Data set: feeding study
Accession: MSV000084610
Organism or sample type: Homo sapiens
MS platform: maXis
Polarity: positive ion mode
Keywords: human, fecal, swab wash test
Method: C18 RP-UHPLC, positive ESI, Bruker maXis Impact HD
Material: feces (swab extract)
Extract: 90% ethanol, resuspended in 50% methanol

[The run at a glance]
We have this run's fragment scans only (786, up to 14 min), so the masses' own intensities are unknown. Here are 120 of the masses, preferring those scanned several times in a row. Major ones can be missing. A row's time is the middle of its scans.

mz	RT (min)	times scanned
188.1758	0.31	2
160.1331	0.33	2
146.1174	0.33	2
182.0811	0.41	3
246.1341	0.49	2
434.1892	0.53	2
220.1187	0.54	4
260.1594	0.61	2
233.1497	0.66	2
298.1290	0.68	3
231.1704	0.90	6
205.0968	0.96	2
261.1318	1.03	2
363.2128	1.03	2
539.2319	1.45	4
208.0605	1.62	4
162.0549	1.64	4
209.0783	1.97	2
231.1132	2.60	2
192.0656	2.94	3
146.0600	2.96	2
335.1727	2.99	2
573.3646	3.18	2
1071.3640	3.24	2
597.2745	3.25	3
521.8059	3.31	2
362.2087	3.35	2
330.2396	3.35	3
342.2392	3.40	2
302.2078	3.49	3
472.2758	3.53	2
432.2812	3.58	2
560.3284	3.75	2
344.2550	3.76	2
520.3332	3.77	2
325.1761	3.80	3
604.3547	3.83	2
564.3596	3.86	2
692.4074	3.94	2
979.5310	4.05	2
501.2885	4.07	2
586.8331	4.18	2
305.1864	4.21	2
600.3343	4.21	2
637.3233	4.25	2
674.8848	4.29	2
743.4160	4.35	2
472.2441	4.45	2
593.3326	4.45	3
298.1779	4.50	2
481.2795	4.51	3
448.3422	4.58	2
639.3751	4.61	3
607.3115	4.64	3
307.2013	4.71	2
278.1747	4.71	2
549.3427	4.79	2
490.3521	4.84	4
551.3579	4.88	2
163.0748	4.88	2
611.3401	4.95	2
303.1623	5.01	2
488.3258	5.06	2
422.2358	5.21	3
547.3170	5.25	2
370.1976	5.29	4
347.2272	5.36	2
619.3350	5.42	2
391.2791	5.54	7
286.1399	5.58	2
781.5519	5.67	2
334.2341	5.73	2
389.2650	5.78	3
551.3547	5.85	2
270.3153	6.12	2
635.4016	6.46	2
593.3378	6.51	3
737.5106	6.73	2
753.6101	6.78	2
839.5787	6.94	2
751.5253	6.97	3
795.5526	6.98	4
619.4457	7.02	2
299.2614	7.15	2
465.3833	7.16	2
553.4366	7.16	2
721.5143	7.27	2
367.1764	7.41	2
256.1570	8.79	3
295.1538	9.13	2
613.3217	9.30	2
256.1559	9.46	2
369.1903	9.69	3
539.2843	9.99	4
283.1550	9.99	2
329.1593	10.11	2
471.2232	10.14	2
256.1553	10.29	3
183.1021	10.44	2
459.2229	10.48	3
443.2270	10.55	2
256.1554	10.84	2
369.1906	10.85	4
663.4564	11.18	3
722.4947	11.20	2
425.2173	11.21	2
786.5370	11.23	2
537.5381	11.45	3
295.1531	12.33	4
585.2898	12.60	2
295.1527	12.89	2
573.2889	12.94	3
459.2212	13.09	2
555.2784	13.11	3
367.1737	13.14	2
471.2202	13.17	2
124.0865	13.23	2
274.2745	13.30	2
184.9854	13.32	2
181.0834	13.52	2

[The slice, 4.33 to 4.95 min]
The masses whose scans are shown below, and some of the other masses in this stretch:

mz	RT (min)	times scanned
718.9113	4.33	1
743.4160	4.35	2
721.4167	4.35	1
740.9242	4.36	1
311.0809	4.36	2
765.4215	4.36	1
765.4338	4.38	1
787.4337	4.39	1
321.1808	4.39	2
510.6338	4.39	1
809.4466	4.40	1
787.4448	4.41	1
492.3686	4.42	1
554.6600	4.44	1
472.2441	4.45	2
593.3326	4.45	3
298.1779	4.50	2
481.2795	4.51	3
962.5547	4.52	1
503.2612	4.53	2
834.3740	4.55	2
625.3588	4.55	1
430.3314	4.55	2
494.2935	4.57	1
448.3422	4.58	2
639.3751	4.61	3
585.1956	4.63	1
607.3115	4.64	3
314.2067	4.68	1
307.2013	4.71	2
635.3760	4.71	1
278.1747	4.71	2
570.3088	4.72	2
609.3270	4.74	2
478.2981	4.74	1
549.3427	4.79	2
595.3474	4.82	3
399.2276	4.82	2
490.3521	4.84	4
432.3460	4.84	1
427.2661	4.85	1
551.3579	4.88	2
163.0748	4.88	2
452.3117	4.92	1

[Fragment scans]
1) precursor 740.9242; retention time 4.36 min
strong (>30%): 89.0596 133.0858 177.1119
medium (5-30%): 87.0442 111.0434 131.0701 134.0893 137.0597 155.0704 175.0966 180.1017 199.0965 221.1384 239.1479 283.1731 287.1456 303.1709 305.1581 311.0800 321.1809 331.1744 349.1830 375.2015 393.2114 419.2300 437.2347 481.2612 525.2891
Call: Low-mass fragments fit 89.0596 C4H9O2+, 87.0442 C4H7O2+. Commonly read as 89.0596 (polyethylene glycol unit), though other structures fit. No confident formula. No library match.

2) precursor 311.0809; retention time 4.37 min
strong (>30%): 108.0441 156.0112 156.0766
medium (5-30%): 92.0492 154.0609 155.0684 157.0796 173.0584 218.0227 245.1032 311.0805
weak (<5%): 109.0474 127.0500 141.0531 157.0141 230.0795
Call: The ion is C12H15N4O4S+. Estimated probability 1.00.
Peak assignments: 92.0492: C6H6N+ | 108.0441: C6H6NO+ | 127.0500: C5H7N2O2+ (C7H8N2O2S lost) | 154.0609: C6H8N3O2+ (C6H7NO2S lost) | 156.0112: C6H6NO2S+ (C6H9N3O2 lost) | 156.0766: C6H10N3O2+ (C6H5NO2S lost) | 218.0227: C6H8N3O4S+ (C6H7N lost) | 245.1032: C12H13N4O2+ (H2O2S lost) | 311.0805: C12H15N4O4S+ precursor

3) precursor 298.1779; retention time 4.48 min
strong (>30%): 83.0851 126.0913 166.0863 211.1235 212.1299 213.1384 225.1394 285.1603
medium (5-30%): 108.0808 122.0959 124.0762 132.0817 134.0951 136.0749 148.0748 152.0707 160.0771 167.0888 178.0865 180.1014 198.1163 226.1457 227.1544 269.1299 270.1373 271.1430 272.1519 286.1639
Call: Low-mass fragments fit 132.0817 C9H10N+, 108.0808 C7H10N+, 83.0851 C6H11+. No confident formula. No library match.

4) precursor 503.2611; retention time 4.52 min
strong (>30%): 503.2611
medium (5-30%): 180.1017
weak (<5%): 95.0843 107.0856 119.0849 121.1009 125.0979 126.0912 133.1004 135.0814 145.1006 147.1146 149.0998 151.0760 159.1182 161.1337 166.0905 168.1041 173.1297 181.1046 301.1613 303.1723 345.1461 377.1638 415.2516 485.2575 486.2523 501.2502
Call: Best ion formula, uncertain: C26H40NaO8+. Another ion of the same compound would help confirm this.

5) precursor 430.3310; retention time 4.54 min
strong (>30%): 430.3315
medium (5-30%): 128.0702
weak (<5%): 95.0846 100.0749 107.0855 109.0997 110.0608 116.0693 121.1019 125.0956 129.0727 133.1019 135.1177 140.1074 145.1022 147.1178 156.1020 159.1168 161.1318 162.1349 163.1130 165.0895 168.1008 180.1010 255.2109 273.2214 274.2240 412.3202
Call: The ion is C27H44NO3+. Estimated probability 1.00. Likely class: Steroids and steroid derivatives.
Peak assignments: 95.0846: C7H11+ | 100.0749: C5H10NO+ | 110.0608: C6H8NO+ | 116.0693: C5H10NO2+ | 121.1019: C9H13+ | 128.0702: C6H10NO2+ | 140.1074: C8H14NO+ | 147.1178: C11H15+ | 156.1020: C8H14NO2+ | 159.1168: C12H15+ | 161.1318: C12H17+ | 168.1008: C9H14NO2+ | 180.1010: C10H14NO2+ | 255.2109: C19H27+ (C8H17NO3 lost) | 273.2214: C19H29O+ (C8H15NO2 lost) | 412.3202: C27H42NO2+ (H2O lost) | 430.3315: C27H44NO3+ precursor

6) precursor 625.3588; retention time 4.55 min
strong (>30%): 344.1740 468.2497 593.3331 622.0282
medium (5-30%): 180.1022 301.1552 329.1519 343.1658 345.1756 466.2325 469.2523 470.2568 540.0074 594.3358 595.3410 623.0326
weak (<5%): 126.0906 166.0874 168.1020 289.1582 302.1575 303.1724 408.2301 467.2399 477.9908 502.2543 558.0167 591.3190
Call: Ion C34H49N4O7+, likely [M+H]+ of C34H48N4O7; structure open. Estimated probability 0.94. Likely class: Tetrapyrroles and derivatives.
Peak assignments: 180.1022: C10H14NO2+ | 301.1552: C17H21N2O3+ | 344.1740: C22H22N3O+ | 466.2325: C26H32N3O5+ (C8H17NO2 lost) | 593.3331: C33H45N4O6+ (CH4O lost)

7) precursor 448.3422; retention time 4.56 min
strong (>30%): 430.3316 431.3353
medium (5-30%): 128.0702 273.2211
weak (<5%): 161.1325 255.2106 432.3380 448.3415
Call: The ion is C27H46NO4+. Estimated probability 1.00.
Peak assignments: 128.0702: C6H10NO2+ | 273.2211: C19H29O+ (C8H17NO3 lost) | 430.3316: C27H44NO3+ (H2O lost) | 448.3415: C27H46NO4+ precursor

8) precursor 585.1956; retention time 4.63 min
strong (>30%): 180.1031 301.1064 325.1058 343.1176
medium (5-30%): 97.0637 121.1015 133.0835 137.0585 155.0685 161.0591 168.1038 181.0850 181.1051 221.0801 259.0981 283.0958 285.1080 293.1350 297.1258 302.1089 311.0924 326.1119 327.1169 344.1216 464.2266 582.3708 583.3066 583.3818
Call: Best ion formula, uncertain: C30H33O12+. Estimated probability 0.73.
Peak assignments: 97.0637: C6H9O+ | 121.1015: C9H13+ | 161.0591: C10H9O2+ | 181.0850: C10H13O3+ | 221.0801: C12H13O4+ | 259.0981: C15H15O4+ | 283.0958: C17H15O4+ | 297.1258: C22H17O+ | 301.1064: C17H17O5+ | 311.0924: C18H15O5+ | 325.1058: C19H17O5+ | 343.1176: C19H19O6+

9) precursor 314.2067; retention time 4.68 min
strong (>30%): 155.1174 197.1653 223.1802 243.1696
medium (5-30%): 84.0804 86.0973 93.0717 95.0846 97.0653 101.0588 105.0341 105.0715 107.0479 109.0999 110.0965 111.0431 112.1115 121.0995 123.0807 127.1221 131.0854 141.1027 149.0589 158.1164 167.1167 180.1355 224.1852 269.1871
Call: Best ion formula, uncertain: C15H28N3O4+. This spectrum alone may not be enough to confirm it. Estimated probability 0.55.
Peak assignments: 84.0804: C5H10N+ | 86.0973: C5H12N+ | 95.0846: C7H11+ | 97.0653: C6H9O+ | 101.0588: C5H9O2+ | 105.0341: C7H5O+ | 109.0999: C8H13+ | 110.0965: C7H12N+ | 111.0431: C6H7O2+ | 112.1115: C7H14N+ | 127.1221: C7H15N2+ (C8H13NO4 lost) | 131.0854: C10H11+ | 141.1027: C7H13N2O+ (C8H15NO3 lost) | 149.0589: C9H9O2+ | 155.1174: C8H15N2O+ (C7H13NO3 lost) | 158.1164: C8H16NO2+ (C7H12N2O2 lost) | 167.1167: C9H15N2O+ (C6H13NO3 lost) | 180.1355: C6H18N3O3+ (C9H10O lost) | 197.1653: C11H21N2O+ (C4H7NO3 lost) | 223.1802: C13H23N2O+ (C2H5NO3 lost) | 243.1696: C12H23N2O3+ (C3H5NO lost) | 269.1871: C14H25N2O3+ (CH3NO lost)
Chance of each structure for C15H27N3O4 [M+H]+: Val-Val-Pro, CC(C)C(N)C(=O)NC(C(=O)N1CCCC1C(=O)O)C(C)C: 0.13 | none of these: 0.87

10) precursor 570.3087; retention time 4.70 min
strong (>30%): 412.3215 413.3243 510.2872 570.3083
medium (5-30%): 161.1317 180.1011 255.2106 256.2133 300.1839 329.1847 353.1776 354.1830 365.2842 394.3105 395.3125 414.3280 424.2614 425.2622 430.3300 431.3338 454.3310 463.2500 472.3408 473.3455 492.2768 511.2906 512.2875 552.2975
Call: Ion C29H48NO8S+, likely [M+H]+ of C29H47NO8S; structure open. Estimated probability 0.92. Likely class: Steroids and steroid derivatives.
Peak assignments: 161.1317: C12H17+ | 180.1011: C10H14NO2+ | 255.2106: C19H27+ | 353.1776: C19H29O4S+ | 430.3300: C27H44NO3+ (C2H4O5S lost) | 454.3310: C26H48NO3S+ (C3O5 lost) | 463.2500: C26H39O5S+ (C3H9NO3 lost) | 472.3408: C29H46NO4+ (H2O4S lost) | 492.2768: C27H42NO5S+ (C2H6O3 lost) | 510.2872: C27H44NO6S+ (C2H4O2 lost) | 552.2975: C29H46NO7S+ (H2O lost) | 570.3083: C29H48NO8S+ precursor

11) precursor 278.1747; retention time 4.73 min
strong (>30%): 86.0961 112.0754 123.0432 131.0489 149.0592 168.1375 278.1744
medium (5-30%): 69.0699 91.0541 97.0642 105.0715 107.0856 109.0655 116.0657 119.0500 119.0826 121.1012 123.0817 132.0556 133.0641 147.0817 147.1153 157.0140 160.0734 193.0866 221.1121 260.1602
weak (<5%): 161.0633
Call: [M+H]+ of C16H23NO3, probably O=C(CCCCc1ccc(O)c(O)c1)N1CCCCC1. Estimated probability 0.74. Likely class: Piperidines.
Peak assignments: 69.0699: C5H9+ | 86.0961: C5H12N+ (piece *N1CCCCC1) | 91.0541: C7H7+ benzyl/tropylium | 97.0642: C6H9O+ (C10H15NO2 lost) | 107.0856: C8H11+ (C8H13NO3 lost) | 109.0655: C7H9O+ (C9H15NO2 lost) | 112.0754: C6H10NO+ (piece *C(=O)N1CCCCC1) | 119.0500: C8H7O+ (C8H17NO2 lost) | 121.1012: C9H13+ (C7H11NO3 lost) | 131.0489: C9H7O+ (C7H17NO2 lost) | 133.0641: C9H9O+ (C7H15NO2 lost) | 147.0817: C10H11O+ (C6H13NO2 lost) | 147.1153: C11H15+ (C5H9NO3 lost) | 149.0592: C9H9O2+ (C7H15NO lost) | 168.1375: C10H18NO+ (piece *CCCCC(=O)N1CCCCC1) | 193.0866: C11H13O3+ (piece *C(=O)CCCCc1ccc(O)c(O)c1) | 278.1744: C16H24NO3+ precursor
Chance of each structure for C16H23NO3 [M+H]+: O=C(CCCCc1ccc(O)c(O)c1)N1CCCCC1: 0.74 | none of these: 0.26

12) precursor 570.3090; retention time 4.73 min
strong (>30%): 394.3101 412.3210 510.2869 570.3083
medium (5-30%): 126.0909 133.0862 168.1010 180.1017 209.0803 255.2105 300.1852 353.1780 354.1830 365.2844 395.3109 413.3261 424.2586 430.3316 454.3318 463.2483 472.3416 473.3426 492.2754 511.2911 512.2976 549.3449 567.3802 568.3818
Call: Ion C29H48NO8S+, likely [M+H]+ of C29H47NO8S; structure open. Estimated probability 0.90. Likely class: Steroids and steroid derivatives. This scan alone may not settle the call.
Peak assignments: 126.0909: C7H12NO+ | 168.1010: C9H14NO2+ | 180.1017: C10H14NO2+ | 209.0803: C11H13O4+ | 255.2105: C19H27+ | 353.1780: C19H29O4S+ | 454.3318: C26H48NO3S+ (C3O5 lost) | 463.2483: C26H39O5S+ (C3H9NO3 lost) | 472.3416: C29H46NO4+ (H2O4S lost) | 492.2754: C27H42NO5S+ (C2H6O3 lost) | 510.2869: C27H44NO6S+ (C2H4O2 lost) | 570.3083: C29H48NO8S+ precursor

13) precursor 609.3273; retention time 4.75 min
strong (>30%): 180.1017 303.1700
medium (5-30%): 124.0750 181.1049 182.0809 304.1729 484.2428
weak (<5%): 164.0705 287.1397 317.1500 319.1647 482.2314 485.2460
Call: Ion C33H45N4O7+, likely [M+H]+ of C33H44N4O7; structure open. Estimated probability 0.87. Likely class: Tetrapyrroles and derivatives.
Peak assignments: 124.0750: C7H10NO+ | 180.1017: C10H14NO2+ | 182.0809: C9H12NO3+ | 303.1700: C17H23N2O3+ | 317.1500: C17H21N2O4+ | 484.2428: C26H34N3O6+ (C7H11NO lost)

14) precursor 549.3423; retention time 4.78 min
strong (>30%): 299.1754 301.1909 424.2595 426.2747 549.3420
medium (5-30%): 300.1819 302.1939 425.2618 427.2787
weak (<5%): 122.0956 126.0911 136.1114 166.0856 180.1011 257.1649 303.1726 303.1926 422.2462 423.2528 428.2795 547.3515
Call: Ion C32H45N4O4+, likely [M+H]+ of C32H44N4O4; structure open. Estimated probability 0.96. Likely class: Tetrapyrroles and derivatives.
Peak assignments: 166.0856: C9H12NO2+ | 180.1011: C10H14NO2+ | 299.1754: C18H23N2O2+ | 301.1909: C18H25N2O2+ | 426.2747: C25H36N3O3+ (C7H9NO lost) | 549.3420: C32H45N4O4+ precursor

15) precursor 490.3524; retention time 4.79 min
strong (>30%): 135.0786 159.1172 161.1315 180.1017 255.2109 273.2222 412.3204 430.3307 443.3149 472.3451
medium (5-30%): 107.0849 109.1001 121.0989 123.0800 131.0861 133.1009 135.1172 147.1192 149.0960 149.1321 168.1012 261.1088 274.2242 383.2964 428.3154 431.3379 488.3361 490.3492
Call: Best ion formula, uncertain: C29H48NO5+. Estimated probability 0.79.
Peak assignments: 107.0849: C8H11+ | 109.1001: C8H13+ | 131.0861: C10H11+ | 133.1009: C10H13+ | 135.1172: C10H15+ | 149.0960: C10H13O+ | 149.1321: C11H17+ | 159.1172: C12H15+ | 161.1315: C12H17+ | 168.1012: C9H14NO2+ | 180.1017: C10H14NO2+ | 255.2109: C19H27+ | 273.2222: C19H29O+ | 383.2964: C26H39O2+ (C3H9NO3 lost) | 412.3204: C27H42NO2+ (C2H6O3 lost) | 428.3154: C27H42NO3+ (C2H6O2 lost) | 430.3307: C27H44NO3+ (C2H4O2 lost) | 443.3149: C28H43O4+ (CH5NO lost) | 472.3451: C29H46NO4+ (H2O lost) | 490.3492: C29H48NO5+ precursor

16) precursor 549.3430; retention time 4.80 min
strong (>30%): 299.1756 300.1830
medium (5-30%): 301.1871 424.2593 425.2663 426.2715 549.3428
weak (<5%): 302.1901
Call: Ion C32H45N4O4+, likely [M+H]+ of C32H44N4O4; structure open. Estimated probability 0.89. Likely class: Tetrapyrroles and derivatives. This scan alone may not settle the call.
Peak assignments: 299.1756: C18H23N2O2+ | 425.2663: C27H37O4+ (C5H8N4 lost) | 549.3428: C32H45N4O4+ precursor

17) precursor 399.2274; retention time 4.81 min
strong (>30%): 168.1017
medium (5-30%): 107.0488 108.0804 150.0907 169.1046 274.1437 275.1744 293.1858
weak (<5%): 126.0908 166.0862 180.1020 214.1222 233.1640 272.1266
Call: Ion C23H31N2O4+, likely [M+H]+ of C23H30N2O4; structure open. Estimated probability 0.85.
Peak assignments: 107.0488: C7H7O+ | 108.0804: C7H10N+ | 126.0908: C7H12NO+ | 150.0907: C9H12NO+ | 166.0862: C9H12NO2+ | 168.1017: C9H14NO2+ | 274.1437: C16H20NO3+ (C7H11NO lost) | 275.1744: C16H23N2O2+ (C7H8O2 lost) | 293.1858: C16H25N2O3+ (C7H6O lost)

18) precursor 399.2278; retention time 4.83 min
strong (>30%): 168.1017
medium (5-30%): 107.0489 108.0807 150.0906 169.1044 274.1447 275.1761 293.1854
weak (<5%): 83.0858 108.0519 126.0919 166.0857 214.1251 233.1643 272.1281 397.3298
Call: Ion C23H31N2O4+, likely [M+H]+ of C23H30N2O4; structure open. Estimated probability 0.84.
Peak assignments: 107.0489: C7H7O+ | 108.0807: C7H10N+ | 150.0906: C9H12NO+ | 168.1017: C9H14NO2+ | 233.1643: C14H21N2O+ (C9H10O3 lost) | 272.1281: C16H18NO3+ (C7H13NO lost) | 274.1447: C16H20NO3+ (C7H11NO lost) | 275.1761: C16H23N2O2+ (C7H8O2 lost) | 293.1854: C16H25N2O3+ (C7H6O lost)

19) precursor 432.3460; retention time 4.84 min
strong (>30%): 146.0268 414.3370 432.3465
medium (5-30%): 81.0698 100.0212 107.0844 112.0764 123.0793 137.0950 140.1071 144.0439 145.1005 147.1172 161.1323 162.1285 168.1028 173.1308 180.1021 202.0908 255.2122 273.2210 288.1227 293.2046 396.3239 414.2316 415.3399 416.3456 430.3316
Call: Ion C27H46NO3+, likely [M+H]+ of C27H45NO3; structure open. Estimated probability 0.83. Likely class: Steroids and steroid derivatives.
Peak assignments: 81.0698: C6H9+ | 107.0844: C8H11+ | 112.0764: C6H10NO+ | 137.0950: C9H13O+ | 140.1071: C8H14NO+ | 144.0439: C9H6NO+ | 145.1005: C11H13+ | 147.1172: C11H15+ | 161.1323: C12H17+ | 162.1285: C11H16N+ | 168.1028: C9H14NO2+ | 173.1308: C13H17+ | 180.1021: C10H14NO2+ | 255.2122: C19H27+ (C8H19NO3 lost) | 273.2210: C19H29O+ (C8H17NO2 lost) | 396.3239: C27H42NO+ (2 H2O lost) | 414.3370: C27H44NO2+ (H2O lost) | 432.3465: C27H46NO3+ precursor
Chance of each structure for C27H45NO3 [M+H]+: CC1CNC2C(C)C3C(CC4C5CCC6CC(O)CCC6(C)C5CCC43C)OC2(O)C1: 0.20 | none of these: 0.80

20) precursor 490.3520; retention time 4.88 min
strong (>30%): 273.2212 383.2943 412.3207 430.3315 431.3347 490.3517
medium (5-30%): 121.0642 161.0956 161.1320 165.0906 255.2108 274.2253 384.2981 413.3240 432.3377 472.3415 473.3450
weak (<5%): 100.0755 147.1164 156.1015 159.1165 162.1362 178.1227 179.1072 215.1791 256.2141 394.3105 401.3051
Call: Ion C29H48NO5+, likely [M+H]+ of C29H47NO5; structure open. Estimated probability 0.94. Likely class: Steroids and steroid derivatives.
Peak assignments: 121.0642: C8H9O+ | 161.0956: C11H13O+ | 161.1320: C12H17+ | 165.0906: C10H13O2+ | 178.1227: C11H16NO+ | 255.2108: C19H27+ | 273.2212: C19H29O+ | 383.2943: C26H39O2+ (C3H9NO3 lost) | 412.3207: C27H42NO2+ (C2H6O3 lost) | 430.3315: C27H44NO3+ (C2H4O2 lost) | 472.3415: C29H46NO4+ (H2O lost) | 490.3517: C29H48NO5+ precursor
Chance of each structure for C29H47NO5 [M+H]+: CC(=O)OC1CC(CO)CNC12OC1CC3C4CCC5CC(O)CCC5(C)C4CCC3(C)C1C2C (in silico): 0.15 | CC(=O)OC1CCC2(C)C(CCC3C2CCC2(C)C3CC3OC4(NCC(CO)CC4O)C(C)C32)C1 (in silico): 0.03 | none of these: 0.82

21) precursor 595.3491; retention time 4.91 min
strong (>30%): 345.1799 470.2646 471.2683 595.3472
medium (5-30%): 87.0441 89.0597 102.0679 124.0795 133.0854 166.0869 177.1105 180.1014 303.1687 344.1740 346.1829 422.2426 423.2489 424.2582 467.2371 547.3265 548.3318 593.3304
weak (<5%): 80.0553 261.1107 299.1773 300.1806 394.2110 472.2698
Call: Ion C33H47N4O6+, likely [M+H]+ of C33H46N4O6; structure open. Estimated probability 0.79. Likely class: Tetrapyrroles and derivatives.
Peak assignments: 87.0441: C4H7O2+ | 166.0869: C9H12NO2+ | 180.1014: C10H14NO2+ | 300.1806: C15H26NO5+ | 303.1687: C17H23N2O3+ | 344.1740: C22H22N3O+ | 345.1799: C19H25N2O4+ | 394.2110: C23H28N3O3+ | 422.2426: C25H32N3O3+ (C8H15NO3 lost) | 424.2582: C25H34N3O3+ (C8H13NO3 lost) | 547.3265: C32H43N4O4+ (CH4O2 lost) | 595.3472: C33H47N4O6+ precursor

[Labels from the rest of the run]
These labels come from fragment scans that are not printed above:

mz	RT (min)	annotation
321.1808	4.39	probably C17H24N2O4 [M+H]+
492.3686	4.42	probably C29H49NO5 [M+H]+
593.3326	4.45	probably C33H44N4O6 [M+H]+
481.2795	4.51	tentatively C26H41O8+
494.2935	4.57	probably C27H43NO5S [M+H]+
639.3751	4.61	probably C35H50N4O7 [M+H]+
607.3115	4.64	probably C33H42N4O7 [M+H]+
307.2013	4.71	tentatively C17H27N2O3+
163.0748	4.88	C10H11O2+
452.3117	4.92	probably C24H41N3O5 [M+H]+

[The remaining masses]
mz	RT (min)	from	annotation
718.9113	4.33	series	likely an ethoxylated polymer, in a series 44.026 Da apart in neutral mass
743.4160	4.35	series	likely an ethoxylated polymer, in a series 44.026 Da apart in neutral mass
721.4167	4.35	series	likely an ethoxylated polymer, in a series 44.026 Da apart in neutral mass
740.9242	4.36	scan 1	no label
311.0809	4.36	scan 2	C12H15N4O4S+
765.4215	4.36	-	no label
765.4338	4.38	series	likely an ethoxylated polymer, in a series 44.026 Da apart in neutral mass
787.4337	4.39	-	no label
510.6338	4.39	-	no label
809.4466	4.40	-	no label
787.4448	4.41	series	likely an ethoxylated polymer, in a series 44.026 Da apart in neutral mass
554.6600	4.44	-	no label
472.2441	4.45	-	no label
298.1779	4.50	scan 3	no label
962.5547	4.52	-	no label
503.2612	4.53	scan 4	tentatively C26H40NaO8+
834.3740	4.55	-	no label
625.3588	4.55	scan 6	probably C34H48N4O7 [M+H]+
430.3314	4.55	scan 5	C27H44NO3+
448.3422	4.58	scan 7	C27H46NO4+
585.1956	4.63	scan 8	tentatively C30H33O12+
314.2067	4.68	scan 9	tentatively C15H28N3O4+
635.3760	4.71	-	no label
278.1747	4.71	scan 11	likely O=C(CCCCc1ccc(O)c(O)c1)N1CCCCC1, C16H23NO3 [M+H]+
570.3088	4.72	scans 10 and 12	probably C29H47NO8S [M+H]+
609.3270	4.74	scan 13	probably C33H44N4O7 [M+H]+
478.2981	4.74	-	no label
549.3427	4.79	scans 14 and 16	probably C32H44N4O4 [M+H]+
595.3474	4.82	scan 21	probably C33H46N4O6 [M+H]+
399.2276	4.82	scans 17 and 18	probably C23H30N2O4 [M+H]+
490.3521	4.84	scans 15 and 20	probably C29H47NO5 [M+H]+
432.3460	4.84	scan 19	probably C27H45NO3 [M+H]+
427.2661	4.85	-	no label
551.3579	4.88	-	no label